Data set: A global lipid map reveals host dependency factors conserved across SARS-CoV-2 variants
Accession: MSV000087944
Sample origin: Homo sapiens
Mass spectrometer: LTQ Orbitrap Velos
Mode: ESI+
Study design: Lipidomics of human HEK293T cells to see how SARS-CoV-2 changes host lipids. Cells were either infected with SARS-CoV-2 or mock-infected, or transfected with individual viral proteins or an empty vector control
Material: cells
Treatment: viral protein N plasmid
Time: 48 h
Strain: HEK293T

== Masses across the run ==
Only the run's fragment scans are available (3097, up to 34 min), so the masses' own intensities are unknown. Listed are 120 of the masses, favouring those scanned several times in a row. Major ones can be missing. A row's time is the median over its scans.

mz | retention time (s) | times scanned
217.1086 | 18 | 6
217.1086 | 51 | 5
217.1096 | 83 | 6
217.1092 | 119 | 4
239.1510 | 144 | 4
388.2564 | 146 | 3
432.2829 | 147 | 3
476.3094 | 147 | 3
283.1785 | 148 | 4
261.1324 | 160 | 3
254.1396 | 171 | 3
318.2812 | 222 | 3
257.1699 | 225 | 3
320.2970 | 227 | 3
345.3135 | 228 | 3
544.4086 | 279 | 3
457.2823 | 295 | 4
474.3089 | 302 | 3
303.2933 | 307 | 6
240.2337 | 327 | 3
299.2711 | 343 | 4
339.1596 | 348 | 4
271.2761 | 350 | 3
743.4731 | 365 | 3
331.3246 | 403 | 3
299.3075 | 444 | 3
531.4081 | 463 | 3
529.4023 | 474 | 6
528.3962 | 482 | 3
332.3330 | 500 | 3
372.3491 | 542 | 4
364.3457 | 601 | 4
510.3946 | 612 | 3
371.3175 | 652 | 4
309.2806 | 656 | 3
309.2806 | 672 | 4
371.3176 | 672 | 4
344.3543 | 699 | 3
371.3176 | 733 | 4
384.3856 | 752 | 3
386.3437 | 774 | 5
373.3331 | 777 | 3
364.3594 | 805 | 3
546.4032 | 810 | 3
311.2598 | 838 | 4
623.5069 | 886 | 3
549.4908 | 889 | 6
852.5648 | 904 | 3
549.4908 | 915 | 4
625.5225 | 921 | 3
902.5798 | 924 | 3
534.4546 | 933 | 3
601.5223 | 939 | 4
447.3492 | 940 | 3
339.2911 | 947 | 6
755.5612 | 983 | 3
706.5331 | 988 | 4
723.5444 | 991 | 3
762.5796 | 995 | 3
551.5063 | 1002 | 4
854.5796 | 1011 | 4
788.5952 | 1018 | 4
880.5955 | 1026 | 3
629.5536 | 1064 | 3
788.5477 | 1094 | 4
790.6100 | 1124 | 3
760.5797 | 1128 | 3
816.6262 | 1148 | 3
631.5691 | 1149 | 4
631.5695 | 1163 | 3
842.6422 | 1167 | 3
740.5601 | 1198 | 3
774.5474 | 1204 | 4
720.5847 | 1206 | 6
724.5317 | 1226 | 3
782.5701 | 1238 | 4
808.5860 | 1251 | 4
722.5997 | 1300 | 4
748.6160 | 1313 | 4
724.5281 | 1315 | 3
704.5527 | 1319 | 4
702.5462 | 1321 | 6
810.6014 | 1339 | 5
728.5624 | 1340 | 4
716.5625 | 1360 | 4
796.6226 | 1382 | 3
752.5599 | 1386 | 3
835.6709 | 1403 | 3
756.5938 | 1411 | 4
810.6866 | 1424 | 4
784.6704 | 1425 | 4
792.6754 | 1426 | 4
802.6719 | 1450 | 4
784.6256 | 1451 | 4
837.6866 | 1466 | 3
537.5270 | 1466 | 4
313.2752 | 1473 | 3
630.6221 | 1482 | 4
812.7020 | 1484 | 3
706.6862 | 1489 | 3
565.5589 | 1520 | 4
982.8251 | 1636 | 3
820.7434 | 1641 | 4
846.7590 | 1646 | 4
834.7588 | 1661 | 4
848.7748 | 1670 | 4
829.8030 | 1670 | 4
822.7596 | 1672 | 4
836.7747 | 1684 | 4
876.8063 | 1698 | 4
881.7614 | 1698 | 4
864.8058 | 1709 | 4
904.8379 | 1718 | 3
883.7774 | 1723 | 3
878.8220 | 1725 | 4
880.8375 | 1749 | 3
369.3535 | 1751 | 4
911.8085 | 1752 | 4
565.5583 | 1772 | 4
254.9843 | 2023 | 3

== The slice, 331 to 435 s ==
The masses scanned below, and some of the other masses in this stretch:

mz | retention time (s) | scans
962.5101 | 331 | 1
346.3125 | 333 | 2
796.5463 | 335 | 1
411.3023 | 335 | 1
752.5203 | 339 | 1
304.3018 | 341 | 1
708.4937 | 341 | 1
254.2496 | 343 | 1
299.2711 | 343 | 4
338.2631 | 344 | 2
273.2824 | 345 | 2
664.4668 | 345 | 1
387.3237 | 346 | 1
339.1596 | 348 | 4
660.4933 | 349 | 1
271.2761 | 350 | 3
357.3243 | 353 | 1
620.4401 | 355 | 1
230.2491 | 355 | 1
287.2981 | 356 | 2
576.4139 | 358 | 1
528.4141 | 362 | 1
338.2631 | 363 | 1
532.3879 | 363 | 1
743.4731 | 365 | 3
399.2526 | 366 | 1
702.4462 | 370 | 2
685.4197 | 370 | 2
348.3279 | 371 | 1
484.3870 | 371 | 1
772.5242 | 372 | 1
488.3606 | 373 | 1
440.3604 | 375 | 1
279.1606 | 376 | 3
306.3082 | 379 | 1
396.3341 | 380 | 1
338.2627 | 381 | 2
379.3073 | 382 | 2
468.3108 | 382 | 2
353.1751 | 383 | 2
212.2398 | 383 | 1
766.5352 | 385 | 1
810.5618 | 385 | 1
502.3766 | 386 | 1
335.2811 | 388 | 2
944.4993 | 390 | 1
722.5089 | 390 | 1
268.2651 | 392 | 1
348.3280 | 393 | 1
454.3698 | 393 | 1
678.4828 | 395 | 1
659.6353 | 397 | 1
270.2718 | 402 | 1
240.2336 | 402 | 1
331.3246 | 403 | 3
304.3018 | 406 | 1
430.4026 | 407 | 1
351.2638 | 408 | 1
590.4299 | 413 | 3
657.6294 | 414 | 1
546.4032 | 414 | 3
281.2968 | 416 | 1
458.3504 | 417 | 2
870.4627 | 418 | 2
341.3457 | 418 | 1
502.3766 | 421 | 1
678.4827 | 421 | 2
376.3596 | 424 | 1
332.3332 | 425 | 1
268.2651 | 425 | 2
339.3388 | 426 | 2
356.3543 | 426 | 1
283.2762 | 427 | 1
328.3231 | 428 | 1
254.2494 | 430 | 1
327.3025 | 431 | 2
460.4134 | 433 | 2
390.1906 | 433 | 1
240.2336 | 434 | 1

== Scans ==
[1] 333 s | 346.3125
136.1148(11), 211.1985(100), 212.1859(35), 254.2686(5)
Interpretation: Best ion formula, uncertain: C23H40NO+. Another ion of the same compound would help confirm this. Much of the strong signal is not assigned to this ion.

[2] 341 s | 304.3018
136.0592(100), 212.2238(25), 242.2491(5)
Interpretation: Best ion formula, uncertain: C21H38N+. A better scan would help confirm this. Much of the strong signal is not assigned to this ion.

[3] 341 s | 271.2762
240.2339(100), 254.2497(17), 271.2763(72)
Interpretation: Ion C16H35N2O+, likely [M+H]+ of C16H34N2O; structure open. (p = 0.99).
Fragment ions: 271.2763 precursor | 254.2497 C16H32NO+ | 240.2339 C15H30NO+
Possible structures for C16H34N2O [M+H]+ (probability): 8% N-[3-(methylamino)propyl]dodecanamide, CCCCCCCCCCCC(=O)NCCCNC | 6% N-(3-aminopropyl)-N-methyldodecanamide, CCCCCCCCCCCC(=O)N(C)CCCN | 86% none of these

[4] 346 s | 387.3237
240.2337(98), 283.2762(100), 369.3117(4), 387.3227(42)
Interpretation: Ion C21H43N2O4+, likely [M+H]+ of C21H42N2O4; structure open. (p = 0.75).
Fragment ions: 387.3227 precursor | 283.2762 C17H35N2O+ | 240.2337 C15H30NO+

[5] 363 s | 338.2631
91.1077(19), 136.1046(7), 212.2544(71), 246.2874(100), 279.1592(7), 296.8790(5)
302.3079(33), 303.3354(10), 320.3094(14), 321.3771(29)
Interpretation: Best ion formula, uncertain: C21H37ClN+. A better scan would help confirm this. Much of the strong signal is not assigned to this ion.

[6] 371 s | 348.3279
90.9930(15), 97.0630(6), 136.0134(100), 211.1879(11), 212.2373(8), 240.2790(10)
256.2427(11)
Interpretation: Best ion formula, uncertain: C23H42NO+. A better scan would help confirm this. Much of the strong signal is not assigned to this ion.

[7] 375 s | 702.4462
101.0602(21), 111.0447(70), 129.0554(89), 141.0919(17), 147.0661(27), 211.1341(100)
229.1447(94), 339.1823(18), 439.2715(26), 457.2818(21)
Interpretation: Ion C36H64NO12+, likely [M+NH4]+ of C36H60O12; structure open. (p = 0.77).
Fragment ions: 457.2818 C24H41O8+ | 439.2715 C24H39O7+ | 339.1823 C18H27O6+ | 229.1447 C12H21O4+ | 211.1341 C12H19O3+ | 147.0661 C6H11O4+ | 141.0919 C8H13O2+ | 129.0554 C6H9O3+ | 111.0447 C6H7O2+ | 101.0602 C5H9O2+

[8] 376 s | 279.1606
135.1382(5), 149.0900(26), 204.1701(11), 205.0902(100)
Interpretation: Best ion formula, uncertain: C16H23O4+. Much of the strong signal is not assigned to this ion.

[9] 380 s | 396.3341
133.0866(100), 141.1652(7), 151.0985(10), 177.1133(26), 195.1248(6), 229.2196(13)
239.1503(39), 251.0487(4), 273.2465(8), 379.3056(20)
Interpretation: Best ion formula, uncertain: C20H46NO6+. Another ion of the same compound would help confirm this. (p = 0.90).
Fragment ions: 239.1503 C10H23O6+ | 195.1248 C8H19O5+ | 177.1133 C8H17O4+ | 141.1652 C10H21+ | 133.0866 C6H13O3+

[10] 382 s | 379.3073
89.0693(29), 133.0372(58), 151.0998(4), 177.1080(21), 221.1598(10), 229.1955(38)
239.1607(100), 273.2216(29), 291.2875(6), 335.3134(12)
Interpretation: Composition C20H43O6+; not identified further. A better scan would help confirm this. Much of the strong signal is not assigned to this ion.

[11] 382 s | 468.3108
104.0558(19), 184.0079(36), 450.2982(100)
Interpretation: Composition C22H47NO7P+; not identified further. A better scan would help confirm this.

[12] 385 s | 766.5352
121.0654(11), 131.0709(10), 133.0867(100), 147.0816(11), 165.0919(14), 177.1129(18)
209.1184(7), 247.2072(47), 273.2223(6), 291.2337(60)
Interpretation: Tentatively CCCCCCCCCc1ccc(OCCOCCOCCOCCOCCOCCOCCOCCOCCOCCOCCOCCO)cc1 or a related isomer (C39H72O13, [M+NH4]+). (p = 0.52). Class: Phenol ethers.
Fragment ions: 291.2337 C19H31O2+ | 273.2223 C19H29O+ | 247.2072 C17H27O+ | 209.1184 C12H17O3+ | 177.1129 C8H17O4+ | 165.0919 C10H13O2+ | 147.0816 C10H11O+ | 133.0867 C6H13O3+ | 131.0709 C6H11O3+ | 121.0654 C8H9O+
Possible structures for C39H72O13 [M+NH4]+ (probability): 36% CCCCCCCCCc1ccc(OCCOCCOCCOCCOCCOCCOCCOCCOCCOCCOCCOCCO)cc1 | 4% CCC(C)CCC(CC)c1ccc(OCCOCCOCCOCCOCCOCCOCCOCCOCCOCCOCCOCCO)cc1 | 3% CCCCCCC(C)(C)c1ccc(OCCOCCOCCOCCOCCOCCOCCOCCOCCOCCOCCOCCO)cc1 | 57% none of these

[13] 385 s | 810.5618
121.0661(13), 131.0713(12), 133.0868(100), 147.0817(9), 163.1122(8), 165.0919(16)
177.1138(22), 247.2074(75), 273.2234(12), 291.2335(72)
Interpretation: Tentatively CCCCCCCCCc1ccc(OCCOCCOCCOCCOCCOCCOCCOCCOCCOCCOCCOCCOCCO)cc1 or a related isomer (C41H76O14, [M+NH4]+). (p = 0.52). Class: Phenol ethers.
Fragment ions: 291.2335 C19H31O2+ | 273.2234 C19H29O+ | 247.2074 C17H27O+ | 177.1138 C8H17O4+ | 165.0919 C10H13O2+ | 163.1122 C11H15O+ | 147.0817 C10H11O+ | 133.0868 C6H13O3+ | 131.0713 C6H11O3+ | 121.0661 C8H9O+
Possible structures for C41H76O14 [M+NH4]+ (probability): 38% CCCCCCCCCc1ccc(OCCOCCOCCOCCOCCOCCOCCOCCOCCOCCOCCOCCOCCO)cc1 | 6% CCC(C)CCC(CC)c1ccc(OCCOCCOCCOCCOCCOCCOCCOCCOCCOCCOCCOCCOCCO)cc1 | 5% CCCCCCC(C)(C)c1ccc(OCCOCCOCCOCCOCCOCCOCCOCCOCCOCCOCCOCCOCCO)cc1 | 4% CCCCCC(C)(CC)c1ccc(OCCOCCOCCOCCOCCOCCOCCOCCOCCOCCOCCOCCOCCO)cc1 | 47% none of these

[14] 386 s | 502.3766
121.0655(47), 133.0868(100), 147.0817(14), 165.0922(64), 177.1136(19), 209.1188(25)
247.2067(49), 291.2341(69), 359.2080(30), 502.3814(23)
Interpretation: Tentatively CCCCCCCCCc1ccc(OCCOCCOCCOCCOCCOCCO)cc1 or a related isomer (C27H48O7, [M+NH4]+). (p = 0.51). Class: Benzene and substituted derivatives.
Fragment ions: 502.3814 precursor | 359.2080 C18H31O7+ | 247.2067 C17H27O+ | 209.1188 C12H17O3+ | 165.0922 C10H13O2+ | 147.0817 C10H11O+ | 121.0655 C8H9O+
Possible structures for C27H48O7 [M+NH4]+ (probability): 37% CCCCCCCCCc1ccc(OCCOCCOCCOCCOCCOCCO)cc1 | 29% CCCCCCC(C)(C)c1ccc(OCCOCCOCCOCCOCCOCCO)cc1 | 4% CCC(C)CCC(CC)c1ccc(OCCOCCOCCOCCOCCOCCO)cc1 | 30% none of these

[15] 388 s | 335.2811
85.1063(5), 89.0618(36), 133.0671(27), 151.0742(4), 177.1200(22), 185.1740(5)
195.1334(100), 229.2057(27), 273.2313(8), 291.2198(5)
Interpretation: Composition C18H39O5+; not identified further. A better scan would help confirm this. Much of the strong signal is not assigned to this ion.

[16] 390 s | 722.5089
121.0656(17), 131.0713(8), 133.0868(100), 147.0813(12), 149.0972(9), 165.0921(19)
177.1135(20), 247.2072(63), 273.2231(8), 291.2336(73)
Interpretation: Tentatively CCCCCCCCCc1ccc(OCCOCCOCCOCCOCCOCCOCCOCCOCCOCCOCCO)cc1 or a related isomer (C37H68O12, [M+NH4]+). (p = 0.53). Class: Phenol ethers.
Fragment ions: 291.2336 C19H31O2+ | 273.2231 C19H29O+ | 247.2072 C17H27O+ | 177.1135 C8H17O4+ | 165.0921 C10H13O2+ | 149.0972 C10H13O+ | 147.0813 C10H11O+ | 133.0868 C6H13O3+ | 131.0713 C6H11O3+ | 121.0656 C8H9O+
Possible structures for C37H68O12 [M+NH4]+ (probability): 39% CCCCCCCCCc1ccc(OCCOCCOCCOCCOCCOCCOCCOCCOCCOCCOCCO)cc1 | 5% CCCCCCC(C)(C)c1ccc(OCCOCCOCCOCCOCCOCCOCCOCCOCCOCCOCCO)cc1 | 5% CCC(C)CCC(CC)c1ccc(OCCOCCOCCOCCOCCOCCOCCOCCOCCOCCOCCO)cc1 | 4% CCCCCC(C)(CC)c1ccc(OCCOCCOCCOCCOCCOCCOCCOCCOCCOCCOCCO)cc1 | 47% none of these

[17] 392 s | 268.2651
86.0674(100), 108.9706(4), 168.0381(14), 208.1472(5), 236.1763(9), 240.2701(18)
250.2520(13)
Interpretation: Best ion formula, uncertain: C17H34NO+. A better scan would help confirm this. Much of the strong signal is not assigned to this ion.

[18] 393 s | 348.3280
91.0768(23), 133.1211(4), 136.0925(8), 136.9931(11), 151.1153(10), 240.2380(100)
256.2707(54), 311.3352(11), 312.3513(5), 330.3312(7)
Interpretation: Best ion formula, uncertain: C23H42NO+. A better scan would help confirm this. Much of the strong signal is not assigned to this ion.

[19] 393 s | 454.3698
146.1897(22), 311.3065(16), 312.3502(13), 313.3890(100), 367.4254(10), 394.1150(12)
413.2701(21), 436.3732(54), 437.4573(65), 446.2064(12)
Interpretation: Best ion formula, uncertain: C30H48NO2+. A better scan would help confirm this. Much of the strong signal is not assigned to this ion.

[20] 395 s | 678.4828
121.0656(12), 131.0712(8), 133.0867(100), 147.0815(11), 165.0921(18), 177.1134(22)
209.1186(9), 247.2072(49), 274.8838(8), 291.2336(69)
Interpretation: Tentatively CCCCCCCCCc1ccc(OCCOCCOCCOCCOCCOCCOCCOCCOCCOCCO)cc1 or a related isomer (C35H64O11, [M+NH4]+). (p = 0.53). Class: Phenol ethers.
Fragment ions: 291.2336 C19H31O2+ | 247.2072 C17H27O+ | 209.1186 C12H17O3+ | 177.1134 C8H17O4+ | 165.0921 C10H13O2+ | 147.0815 C10H11O+ | 133.0867 C6H13O3+ | 131.0712 C6H11O3+ | 121.0656 C8H9O+
Possible structures for C35H64O11 [M+NH4]+ (probability): 34% CCCCCCCCCc1ccc(OCCOCCOCCOCCOCCOCCOCCOCCOCCOCCO)cc1 | 6% CC(C)CC(C)CC(C)c1ccc(OCCOCCOCCOCCOCCOCCOCCOCCOCCOCCO)cc1 | 6% CCC(C)CCC(CC)c1ccc(OCCOCCOCCOCCOCCOCCOCCOCCOCCOCCO)cc1 | 4% CCCCCCC(C)(C)c1ccc(OCCOCCOCCOCCOCCOCCOCCOCCOCCOCCO)cc1 | 3% CC(C)CCCCCCc1ccc(OCCOCCOCCOCCOCCOCCOCCOCCOCCOCCO)cc1 | 47% none of these

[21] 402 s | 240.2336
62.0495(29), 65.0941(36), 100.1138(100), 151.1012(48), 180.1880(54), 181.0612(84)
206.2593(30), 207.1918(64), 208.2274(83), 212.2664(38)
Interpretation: Best ion formula, uncertain: C15H30NO+. A better scan would help confirm this. Much of the strong signal is not assigned to this ion.

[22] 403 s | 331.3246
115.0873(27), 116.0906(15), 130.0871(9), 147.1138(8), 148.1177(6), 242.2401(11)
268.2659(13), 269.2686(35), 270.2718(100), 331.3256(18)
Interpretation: By mass alone: 130.0871 C6H12NO2+, 115.0873 C5H11N2O+.

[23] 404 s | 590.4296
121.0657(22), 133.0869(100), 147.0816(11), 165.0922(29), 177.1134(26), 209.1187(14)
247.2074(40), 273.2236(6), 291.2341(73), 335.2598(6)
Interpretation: Tentatively CCCCCCCCCc1ccc(OCCOCCOCCOCCOCCOCCOCCOCCO)cc1 or a related isomer (C31H56O9, [M+NH4]+). (p = 0.52).
Fragment ions: 291.2341 C19H31O2+ | 273.2236 C19H29O+ | 247.2074 C17H27O+ | 209.1187 C12H17O3+ | 165.0922 C10H13O2+ | 147.0816 C10H11O+ | 121.0657 C8H9O+
Possible structures for C31H56O9 [M+NH4]+ (probability): 32% CCCCCCCCCc1ccc(OCCOCCOCCOCCOCCOCCOCCOCCO)cc1 | 6% CCCCCCC(C)(C)c1ccc(OCCOCCOCCOCCOCCOCCOCCOCCO)cc1 | 4% CCC(C)CCC(CC)c1ccc(OCCOCCOCCOCCOCCOCCOCCOCCO)cc1 | 4% CCCCC(CCCC)c1ccc(OCCOCCOCCOCCOCCOCCOCCOCCO)cc1 | 3% CCCCCC(C)(CC)c1ccc(OCCOCCOCCOCCOCCOCCOCCOCCO)cc1 | 51% none of these

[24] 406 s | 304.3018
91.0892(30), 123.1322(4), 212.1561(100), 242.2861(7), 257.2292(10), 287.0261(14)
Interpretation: Composition C21H38N+; not identified further. A better scan would help confirm this. Much of the strong signal is not assigned to this ion.

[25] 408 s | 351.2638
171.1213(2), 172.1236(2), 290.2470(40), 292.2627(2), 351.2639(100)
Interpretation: Best ion formula, uncertain: C18H36N2NaO3+. (p = 0.51).
Fragment ions: 351.2639 precursor | 292.2627 C17H35NNaO+ | 290.2470 C17H33NNaO+
Possible structures for C18H36N2O3 [M+Na]+ (probability): 12% Lauroyl Lysine, CCCCCCCCCCCC(=O)NCCCCC(N)C(=O)O | 88% none of these

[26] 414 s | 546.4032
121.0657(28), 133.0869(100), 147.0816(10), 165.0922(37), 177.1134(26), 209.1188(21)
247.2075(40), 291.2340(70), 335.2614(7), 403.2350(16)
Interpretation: Tentatively CCCCCCCCCc1ccc(OCCOCCOCCOCCOCCOCCOCCO)cc1 or a related isomer (C29H52O8, [M+NH4]+). (p = 0.51).
Fragment ions: 403.2350 C20H35O8+ | 291.2340 C19H31O2+ | 247.2075 C17H27O+ | 209.1188 C12H17O3+ | 165.0922 C10H13O2+ | 147.0816 C10H11O+ | 121.0657 C8H9O+
Possible structures for C29H52O8 [M+NH4]+ (probability): 21% CCCCCCCCCc1ccc(OCCOCCOCCOCCOCCOCCOCCO)cc1 | 17% CCCCCCC(C)(C)c1ccc(OCCOCCOCCOCCOCCOCCOCCO)cc1 | 62% none of these

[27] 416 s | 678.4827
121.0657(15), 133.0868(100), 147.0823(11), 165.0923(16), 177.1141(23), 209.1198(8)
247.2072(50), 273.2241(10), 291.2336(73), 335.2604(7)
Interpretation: Tentatively CCCCCCCCCc1ccc(OCCOCCOCCOCCOCCOCCOCCOCCOCCOCCO)cc1 or a related isomer (C35H64O11, [M+NH4]+). (p = 0.52). Class: Phenol ethers.
Fragment ions: 335.2604 C21H35O3+ | 291.2336 C19H31O2+ | 247.2072 C17H27O+ | 177.1141 C8H17O4+ | 165.0923 C10H13O2+ | 133.0868 C6H13O3+ | 121.0657 C8H9O+
Possible structures for C35H64O11 [M+NH4]+ (probability): 34% CCCCCCCCCc1ccc(OCCOCCOCCOCCOCCOCCOCCOCCOCCOCCO)cc1 | 6% CC(C)CC(C)CC(C)c1ccc(OCCOCCOCCOCCOCCOCCOCCOCCOCCOCCO)cc1 | 6% CCC(C)CCC(CC)c1ccc(OCCOCCOCCOCCOCCOCCOCCOCCOCCOCCO)cc1 | 4% CCCCCCC(C)(C)c1ccc(OCCOCCOCCOCCOCCOCCOCCOCCOCCOCCO)cc1 | 3% CC(C)CCCCCCc1ccc(OCCOCCOCCOCCOCCOCCOCCOCCOCCOCCO)cc1 | 47% none of these

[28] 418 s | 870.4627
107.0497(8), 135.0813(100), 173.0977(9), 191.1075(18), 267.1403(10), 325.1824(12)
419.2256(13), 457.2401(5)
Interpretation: Ion C54H64NO9+, likely [M+NH4]+ of C54H60O9; structure open. (p = 0.82).
Fragment ions: 457.2401 C30H33O4+ | 419.2256 C30H29NO+• | 325.1824 C21H25O3+ | 267.1403 C18H19O2+ | 191.1075 C12H15O2+ | 173.0977 C12H13O+ | 135.0813 C9H11O+ | 107.0497 C7H7O+
Possible structures for C54H60O9 [M+NH4]+ (probability): 20% CC(C)(c1ccc(O)cc1)c1ccc(OCC(O)COc2ccc(C(C)(C)c3ccc(OCC(O)COc4ccc(C(C)(C)c5ccc(OCC6CO6)cc5)cc4)cc3)cc2)cc1 (in silico) | 4% CC1(C)c2ccc(cc2)OCC(O)COc2ccc(cc2)C(C)(C)c2ccc(cc2)OCC(O)COc2ccc(cc2)C(C)(C)c2ccc(cc2)OCC(O)COc2ccc1cc2 | 76% none of these

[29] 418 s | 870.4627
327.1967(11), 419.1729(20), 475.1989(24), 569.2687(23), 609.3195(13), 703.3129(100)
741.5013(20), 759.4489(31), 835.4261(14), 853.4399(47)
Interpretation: Best ion formula, uncertain: C54H64NO9+. A better scan would help confirm this.

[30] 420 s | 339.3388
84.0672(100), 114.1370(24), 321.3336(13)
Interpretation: Best ion formula, uncertain: C21H43N2O+. A better scan would help confirm this.

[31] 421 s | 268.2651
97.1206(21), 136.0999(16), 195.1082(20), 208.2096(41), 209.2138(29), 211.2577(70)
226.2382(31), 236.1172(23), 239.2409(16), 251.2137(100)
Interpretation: Composition C17H34NO+; not identified further. A better scan would help confirm this. Much of the strong signal is not assigned to this ion.

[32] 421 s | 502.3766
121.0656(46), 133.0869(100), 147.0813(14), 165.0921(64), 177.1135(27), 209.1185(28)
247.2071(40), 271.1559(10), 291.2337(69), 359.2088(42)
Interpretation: Tentatively CCCCCCCCCc1ccc(OCCOCCOCCOCCOCCOCCO)cc1 or a related isomer (C27H48O7, [M+NH4]+). (p = 0.52). Class: Benzene and substituted derivatives.
Fragment ions: 359.2088 C18H31O7+ | 271.1559 C14H23O5+ | 247.2071 C17H27O+ | 209.1185 C12H17O3+ | 165.0921 C10H13O2+ | 147.0813 C10H11O+ | 121.0656 C8H9O+
Possible structures for C27H48O7 [M+NH4]+ (probability): 37% CCCCCCCCCc1ccc(OCCOCCOCCOCCOCCOCCO)cc1 | 29% CCCCCCC(C)(C)c1ccc(OCCOCCOCCOCCOCCOCCO)cc1 | 4% CCC(C)CCC(CC)c1ccc(OCCOCCOCCOCCOCCOCCO)cc1 | 30% none of these

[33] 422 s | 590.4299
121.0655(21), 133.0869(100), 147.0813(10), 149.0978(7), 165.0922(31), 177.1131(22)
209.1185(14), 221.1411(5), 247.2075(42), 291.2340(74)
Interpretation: Tentatively CCCCCCCCCc1ccc(OCCOCCOCCOCCOCCOCCOCCOCCO)cc1 or a related isomer (C31H56O9, [M+NH4]+). (p = 0.52).
Fragment ions: 291.2340 C19H31O2+ | 247.2075 C17H27O+ | 209.1185 C12H17O3+ | 165.0922 C10H13O2+ | 149.0978 C10H13O+ | 147.0813 C10H11O+ | 121.0655 C8H9O+
Possible structures for C31H56O9 [M+NH4]+ (probability): 29% CCCCCCCCCc1ccc(OCCOCCOCCOCCOCCOCCOCCOCCO)cc1 | 4% CCC(C)CCC(CC)c1ccc(OCCOCCOCCOCCOCCOCCOCCOCCO)cc1 | 4% CCCCCCC(C)(C)c1ccc(OCCOCCOCCOCCOCCOCCOCCOCCO)cc1 | 3% CCCCC(CCCC)c1ccc(OCCOCCOCCOCCOCCOCCOCCOCCO)cc1 | 60% none of these

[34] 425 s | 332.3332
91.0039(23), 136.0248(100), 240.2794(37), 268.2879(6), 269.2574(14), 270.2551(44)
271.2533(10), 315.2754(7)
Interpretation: Composition C23H42N+; not identified further. A better scan would help confirm this. Much of the strong signal is not assigned to this ion.

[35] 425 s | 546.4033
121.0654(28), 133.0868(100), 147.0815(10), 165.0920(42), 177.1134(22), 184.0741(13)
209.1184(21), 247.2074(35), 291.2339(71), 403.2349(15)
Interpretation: Tentatively CCCCCCCCCc1ccc(OCCOCCOCCOCCOCCOCCOCCO)cc1 or a related isomer (C29H52O8, [M+NH4]+). (p = 0.51).
Fragment ions: 403.2349 C20H35O8+ | 291.2339 C19H31O2+ | 247.2074 C17H27O+ | 209.1184 C12H17O3+ | 165.0920 C10H13O2+ | 147.0815 C10H11O+ | 121.0654 C8H9O+
Possible structures for C29H52O8 [M+NH4]+ (probability): 21% CCCCCCCCCc1ccc(OCCOCCOCCOCCOCCOCCOCCO)cc1 | 17% CCCCCCC(C)(C)c1ccc(OCCOCCOCCOCCOCCOCCOCCO)cc1 | 62% none of these

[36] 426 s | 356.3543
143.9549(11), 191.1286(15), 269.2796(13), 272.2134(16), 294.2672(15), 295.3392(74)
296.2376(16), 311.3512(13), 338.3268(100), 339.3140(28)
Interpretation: Best ion formula, uncertain: C22H46NO2+. Much of the strong signal is not assigned to this ion.

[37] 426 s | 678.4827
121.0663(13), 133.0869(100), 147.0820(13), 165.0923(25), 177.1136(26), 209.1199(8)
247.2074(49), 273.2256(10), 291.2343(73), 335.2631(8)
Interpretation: Tentatively CCCCCCCCCc1ccc(OCCOCCOCCOCCOCCOCCOCCOCCOCCOCCO)cc1 or a related isomer (C35H64O11, [M+NH4]+). (p = 0.52). Class: Phenol ethers.
Fragment ions: 291.2343 C19H31O2+ | 247.2074 C17H27O+ | 177.1136 C8H17O4+ | 165.0923 C10H13O2+ | 147.0820 C10H11O+ | 133.0869 C6H13O3+ | 121.0663 C8H9O+
Possible structures for C35H64O11 [M+NH4]+ (probability): 34% CCCCCCCCCc1ccc(OCCOCCOCCOCCOCCOCCOCCOCCOCCOCCO)cc1 | 6% CC(C)CC(C)CC(C)c1ccc(OCCOCCOCCOCCOCCOCCOCCOCCOCCOCCO)cc1 | 6% CCC(C)CCC(CC)c1ccc(OCCOCCOCCOCCOCCOCCOCCOCCOCCOCCO)cc1 | 4% CCCCCCC(C)(C)c1ccc(OCCOCCOCCOCCOCCOCCOCCOCCOCCOCCO)cc1 | 3% CC(C)CCCCCCc1ccc(OCCOCCOCCOCCOCCOCCOCCOCCOCCOCCO)cc1 | 47% none of these

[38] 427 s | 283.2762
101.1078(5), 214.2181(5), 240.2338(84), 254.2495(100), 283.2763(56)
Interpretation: Ion C17H35N2O+, likely [M+H]+ of C17H34N2O; structure open. (p = 0.88).
Fragment ions: 283.2763 precursor | 254.2495 C16H32NO+ | 240.2338 C15H30NO+ | 214.2181 C13H28NO+ | 101.1078 C5H13N2+
Possible structures for C17H34N2O [M+H]+ (probability): 10% 1-(1,4-diazepan-1-yl)dodecan-1-one, CCCCCCCCCCCC(=O)N1CCCNCC1 | 4% N-methyl-N-pyrrolidin-3-yldodecanamide, CCCCCCCCCCCC(=O)N(C)C1CCNC1 | 86% none of these

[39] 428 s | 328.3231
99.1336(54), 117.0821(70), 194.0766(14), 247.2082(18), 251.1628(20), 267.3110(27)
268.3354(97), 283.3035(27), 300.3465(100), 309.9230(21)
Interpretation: Best ion formula, uncertain: C20H42NO2+. Much of the strong signal is not assigned to this ion.

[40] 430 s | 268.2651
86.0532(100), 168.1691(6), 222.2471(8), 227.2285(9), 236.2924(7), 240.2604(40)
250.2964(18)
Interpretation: Best ion formula, uncertain: C17H34NO+. A better scan would help confirm this. Much of the strong signal is not assigned to this ion.

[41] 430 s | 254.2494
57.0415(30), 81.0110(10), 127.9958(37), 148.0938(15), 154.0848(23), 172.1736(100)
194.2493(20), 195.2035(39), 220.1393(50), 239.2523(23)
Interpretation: Best ion formula, uncertain: C16H32NO+. A better scan would help confirm this. Much of the strong signal is not assigned to this ion.

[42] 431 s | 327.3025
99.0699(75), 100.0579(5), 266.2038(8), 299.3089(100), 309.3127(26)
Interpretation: Best ion formula, uncertain: C19H39N2O2+. Much of the strong signal is not assigned to this ion.

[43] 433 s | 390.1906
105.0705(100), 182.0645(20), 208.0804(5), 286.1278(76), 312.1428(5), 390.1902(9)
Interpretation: Best ion formula, uncertain: C25H28NOS+. (p = 0.61).
Fragment ions: 390.1902 precursor | 312.1428 C19H22NOS+ | 286.1278 C17H20NOS+ | 208.0804 C11H14NOS+ | 182.0645 C9H12NOS+ | 105.0705 C8H9+

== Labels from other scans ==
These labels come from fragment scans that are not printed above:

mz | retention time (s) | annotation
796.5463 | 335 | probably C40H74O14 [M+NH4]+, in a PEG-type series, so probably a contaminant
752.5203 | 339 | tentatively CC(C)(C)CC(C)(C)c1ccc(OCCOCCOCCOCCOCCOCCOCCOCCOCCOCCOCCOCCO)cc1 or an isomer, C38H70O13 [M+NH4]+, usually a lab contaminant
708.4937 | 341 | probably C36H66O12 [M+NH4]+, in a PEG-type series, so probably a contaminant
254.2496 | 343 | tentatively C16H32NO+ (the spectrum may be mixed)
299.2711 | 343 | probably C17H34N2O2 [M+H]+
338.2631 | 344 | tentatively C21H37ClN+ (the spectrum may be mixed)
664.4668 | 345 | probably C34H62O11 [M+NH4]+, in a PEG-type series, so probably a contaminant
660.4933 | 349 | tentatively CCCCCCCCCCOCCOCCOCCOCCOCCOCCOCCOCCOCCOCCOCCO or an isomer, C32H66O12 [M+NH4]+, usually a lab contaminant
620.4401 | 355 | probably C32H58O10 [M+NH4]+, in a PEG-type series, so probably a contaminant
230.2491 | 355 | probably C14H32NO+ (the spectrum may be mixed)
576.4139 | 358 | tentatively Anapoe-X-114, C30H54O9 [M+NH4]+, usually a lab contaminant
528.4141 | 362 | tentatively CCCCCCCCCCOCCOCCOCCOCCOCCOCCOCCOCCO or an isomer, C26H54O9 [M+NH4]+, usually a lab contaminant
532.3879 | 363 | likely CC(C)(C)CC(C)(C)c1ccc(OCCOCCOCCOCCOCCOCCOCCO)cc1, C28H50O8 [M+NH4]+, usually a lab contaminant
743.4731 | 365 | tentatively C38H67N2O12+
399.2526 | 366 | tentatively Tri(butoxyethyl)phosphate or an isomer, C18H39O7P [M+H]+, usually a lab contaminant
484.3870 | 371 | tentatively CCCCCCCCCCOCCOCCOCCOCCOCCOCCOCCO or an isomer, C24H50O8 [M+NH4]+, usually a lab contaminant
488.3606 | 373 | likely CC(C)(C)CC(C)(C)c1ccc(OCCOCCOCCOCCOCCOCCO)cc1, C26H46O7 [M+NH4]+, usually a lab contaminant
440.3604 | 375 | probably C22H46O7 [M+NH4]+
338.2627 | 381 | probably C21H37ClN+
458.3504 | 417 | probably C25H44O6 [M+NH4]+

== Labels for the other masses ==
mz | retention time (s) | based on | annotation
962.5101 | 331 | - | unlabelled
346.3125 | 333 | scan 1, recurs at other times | tentatively C23H40NO+ (the spectrum may be mixed) (perhaps background, or a peak's tail)
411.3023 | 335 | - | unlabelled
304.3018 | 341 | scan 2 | tentatively C21H38N+ (the spectrum may be mixed)
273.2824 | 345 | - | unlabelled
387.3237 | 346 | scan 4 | probably C21H42N2O4 [M+H]+
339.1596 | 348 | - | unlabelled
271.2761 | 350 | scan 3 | probably C16H34N2O [M+H]+
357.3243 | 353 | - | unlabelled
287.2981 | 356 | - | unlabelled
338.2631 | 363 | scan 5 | tentatively C21H37ClN+ (the spectrum may be mixed)
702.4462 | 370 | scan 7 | probably C36H60O12 [M+NH4]+
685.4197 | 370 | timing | probably [M+H]+ of the molecule that gives 702.4462 (C36H60O12)
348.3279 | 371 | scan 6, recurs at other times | tentatively C23H42NO+ (the spectrum may be mixed) (perhaps background, or a peak's tail)
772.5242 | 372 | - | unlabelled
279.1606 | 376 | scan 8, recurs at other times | tentatively C16H23O4+ (the spectrum may be mixed) (perhaps background, or a peak's tail)
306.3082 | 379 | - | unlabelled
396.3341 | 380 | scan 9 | tentatively C20H46NO6+
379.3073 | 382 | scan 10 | probably C20H43O6+ (the spectrum may be mixed)
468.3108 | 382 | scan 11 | probably C22H47NO7P+
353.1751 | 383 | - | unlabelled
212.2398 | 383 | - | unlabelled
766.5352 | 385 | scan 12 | tentatively CCCCCCCCCc1ccc(OCCOCCOCCOCCOCCOCCOCCOCCOCCOCCOCCOCCO)cc1 or an isomer, C39H72O13 [M+NH4]+, usually a lab contaminant
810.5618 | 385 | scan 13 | tentatively CCCCCCCCCc1ccc(OCCOCCOCCOCCOCCOCCOCCOCCOCCOCCOCCOCCOCCO)cc1 or an isomer, C41H76O14 [M+NH4]+, usually a lab contaminant
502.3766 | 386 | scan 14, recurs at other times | tentatively CCCCCCCCCc1ccc(OCCOCCOCCOCCOCCOCCO)cc1 or an isomer, C27H48O7 [M+NH4]+, usually a lab contaminant (perhaps background, or a peak's tail)
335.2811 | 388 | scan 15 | probably C18H39O5+ (the spectrum may be mixed)
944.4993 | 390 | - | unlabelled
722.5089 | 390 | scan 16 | tentatively CCCCCCCCCc1ccc(OCCOCCOCCOCCOCCOCCOCCOCCOCCOCCOCCO)cc1 or an isomer, C37H68O12 [M+NH4]+, usually a lab contaminant
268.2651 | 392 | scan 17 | tentatively C17H34NO+ (the spectrum may be mixed)
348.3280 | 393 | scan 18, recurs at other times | tentatively C23H42NO+ (the spectrum may be mixed) (perhaps background, or a peak's tail)
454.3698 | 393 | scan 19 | tentatively C30H48NO2+ (the spectrum may be mixed)
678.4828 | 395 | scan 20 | tentatively CCCCCCCCCc1ccc(OCCOCCOCCOCCOCCOCCOCCOCCOCCOCCO)cc1 or an isomer, C35H64O11 [M+NH4]+, usually a lab contaminant
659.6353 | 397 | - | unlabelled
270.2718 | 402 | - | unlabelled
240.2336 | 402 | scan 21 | tentatively C15H30NO+ (the spectrum may be mixed)
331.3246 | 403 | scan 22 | unlabelled
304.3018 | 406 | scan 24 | probably C21H38N+ (the spectrum may be mixed)
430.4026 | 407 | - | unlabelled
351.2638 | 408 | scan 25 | tentatively C18H36N2NaO3+
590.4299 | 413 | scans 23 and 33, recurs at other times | tentatively CCCCCCCCCc1ccc(OCCOCCOCCOCCOCCOCCOCCOCCO)cc1 or an isomer, C31H56O9 [M+NH4]+, usually a lab contaminant (perhaps background, or a peak's tail)
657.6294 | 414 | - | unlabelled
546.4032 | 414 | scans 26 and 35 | tentatively CCCCCCCCCc1ccc(OCCOCCOCCOCCOCCOCCOCCO)cc1 or an isomer, C29H52O8 [M+NH4]+, usually a lab contaminant
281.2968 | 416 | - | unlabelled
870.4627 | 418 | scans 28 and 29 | probably C54H60O9 [M+NH4]+
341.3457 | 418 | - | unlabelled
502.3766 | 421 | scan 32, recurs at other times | tentatively CCCCCCCCCc1ccc(OCCOCCOCCOCCOCCOCCO)cc1 or an isomer, C27H48O7 [M+NH4]+, usually a lab contaminant (perhaps background, or a peak's tail)
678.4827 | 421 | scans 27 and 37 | tentatively CCCCCCCCCc1ccc(OCCOCCOCCOCCOCCOCCOCCOCCOCCOCCO)cc1 or an isomer, C35H64O11 [M+NH4]+, usually a lab contaminant
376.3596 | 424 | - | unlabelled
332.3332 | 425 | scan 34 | probably C23H42N+ (the spectrum may be mixed)
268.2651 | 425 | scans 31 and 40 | probably C17H34NO+ (the spectrum may be mixed)
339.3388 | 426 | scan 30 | tentatively C21H43N2O+
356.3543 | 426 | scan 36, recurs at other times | tentatively C22H46NO2+ (the spectrum may be mixed) (perhaps background, or a peak's tail)
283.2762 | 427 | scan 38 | probably C17H34N2O [M+H]+
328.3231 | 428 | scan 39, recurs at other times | tentatively C20H42NO2+ (the spectrum may be mixed) (perhaps background, or a peak's tail)
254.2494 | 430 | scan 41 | tentatively C16H32NO+ (the spectrum may be mixed)
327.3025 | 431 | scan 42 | tentatively C19H39N2O2+ (the spectrum may be mixed)
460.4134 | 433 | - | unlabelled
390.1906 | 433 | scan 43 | tentatively C25H28NOS+
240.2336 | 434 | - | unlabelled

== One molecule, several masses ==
- At 370 s, 2 masses probably come from one molecule, C36H60O12: 702.4462 [M+NH4]+ and 685.4197 [M+H]+.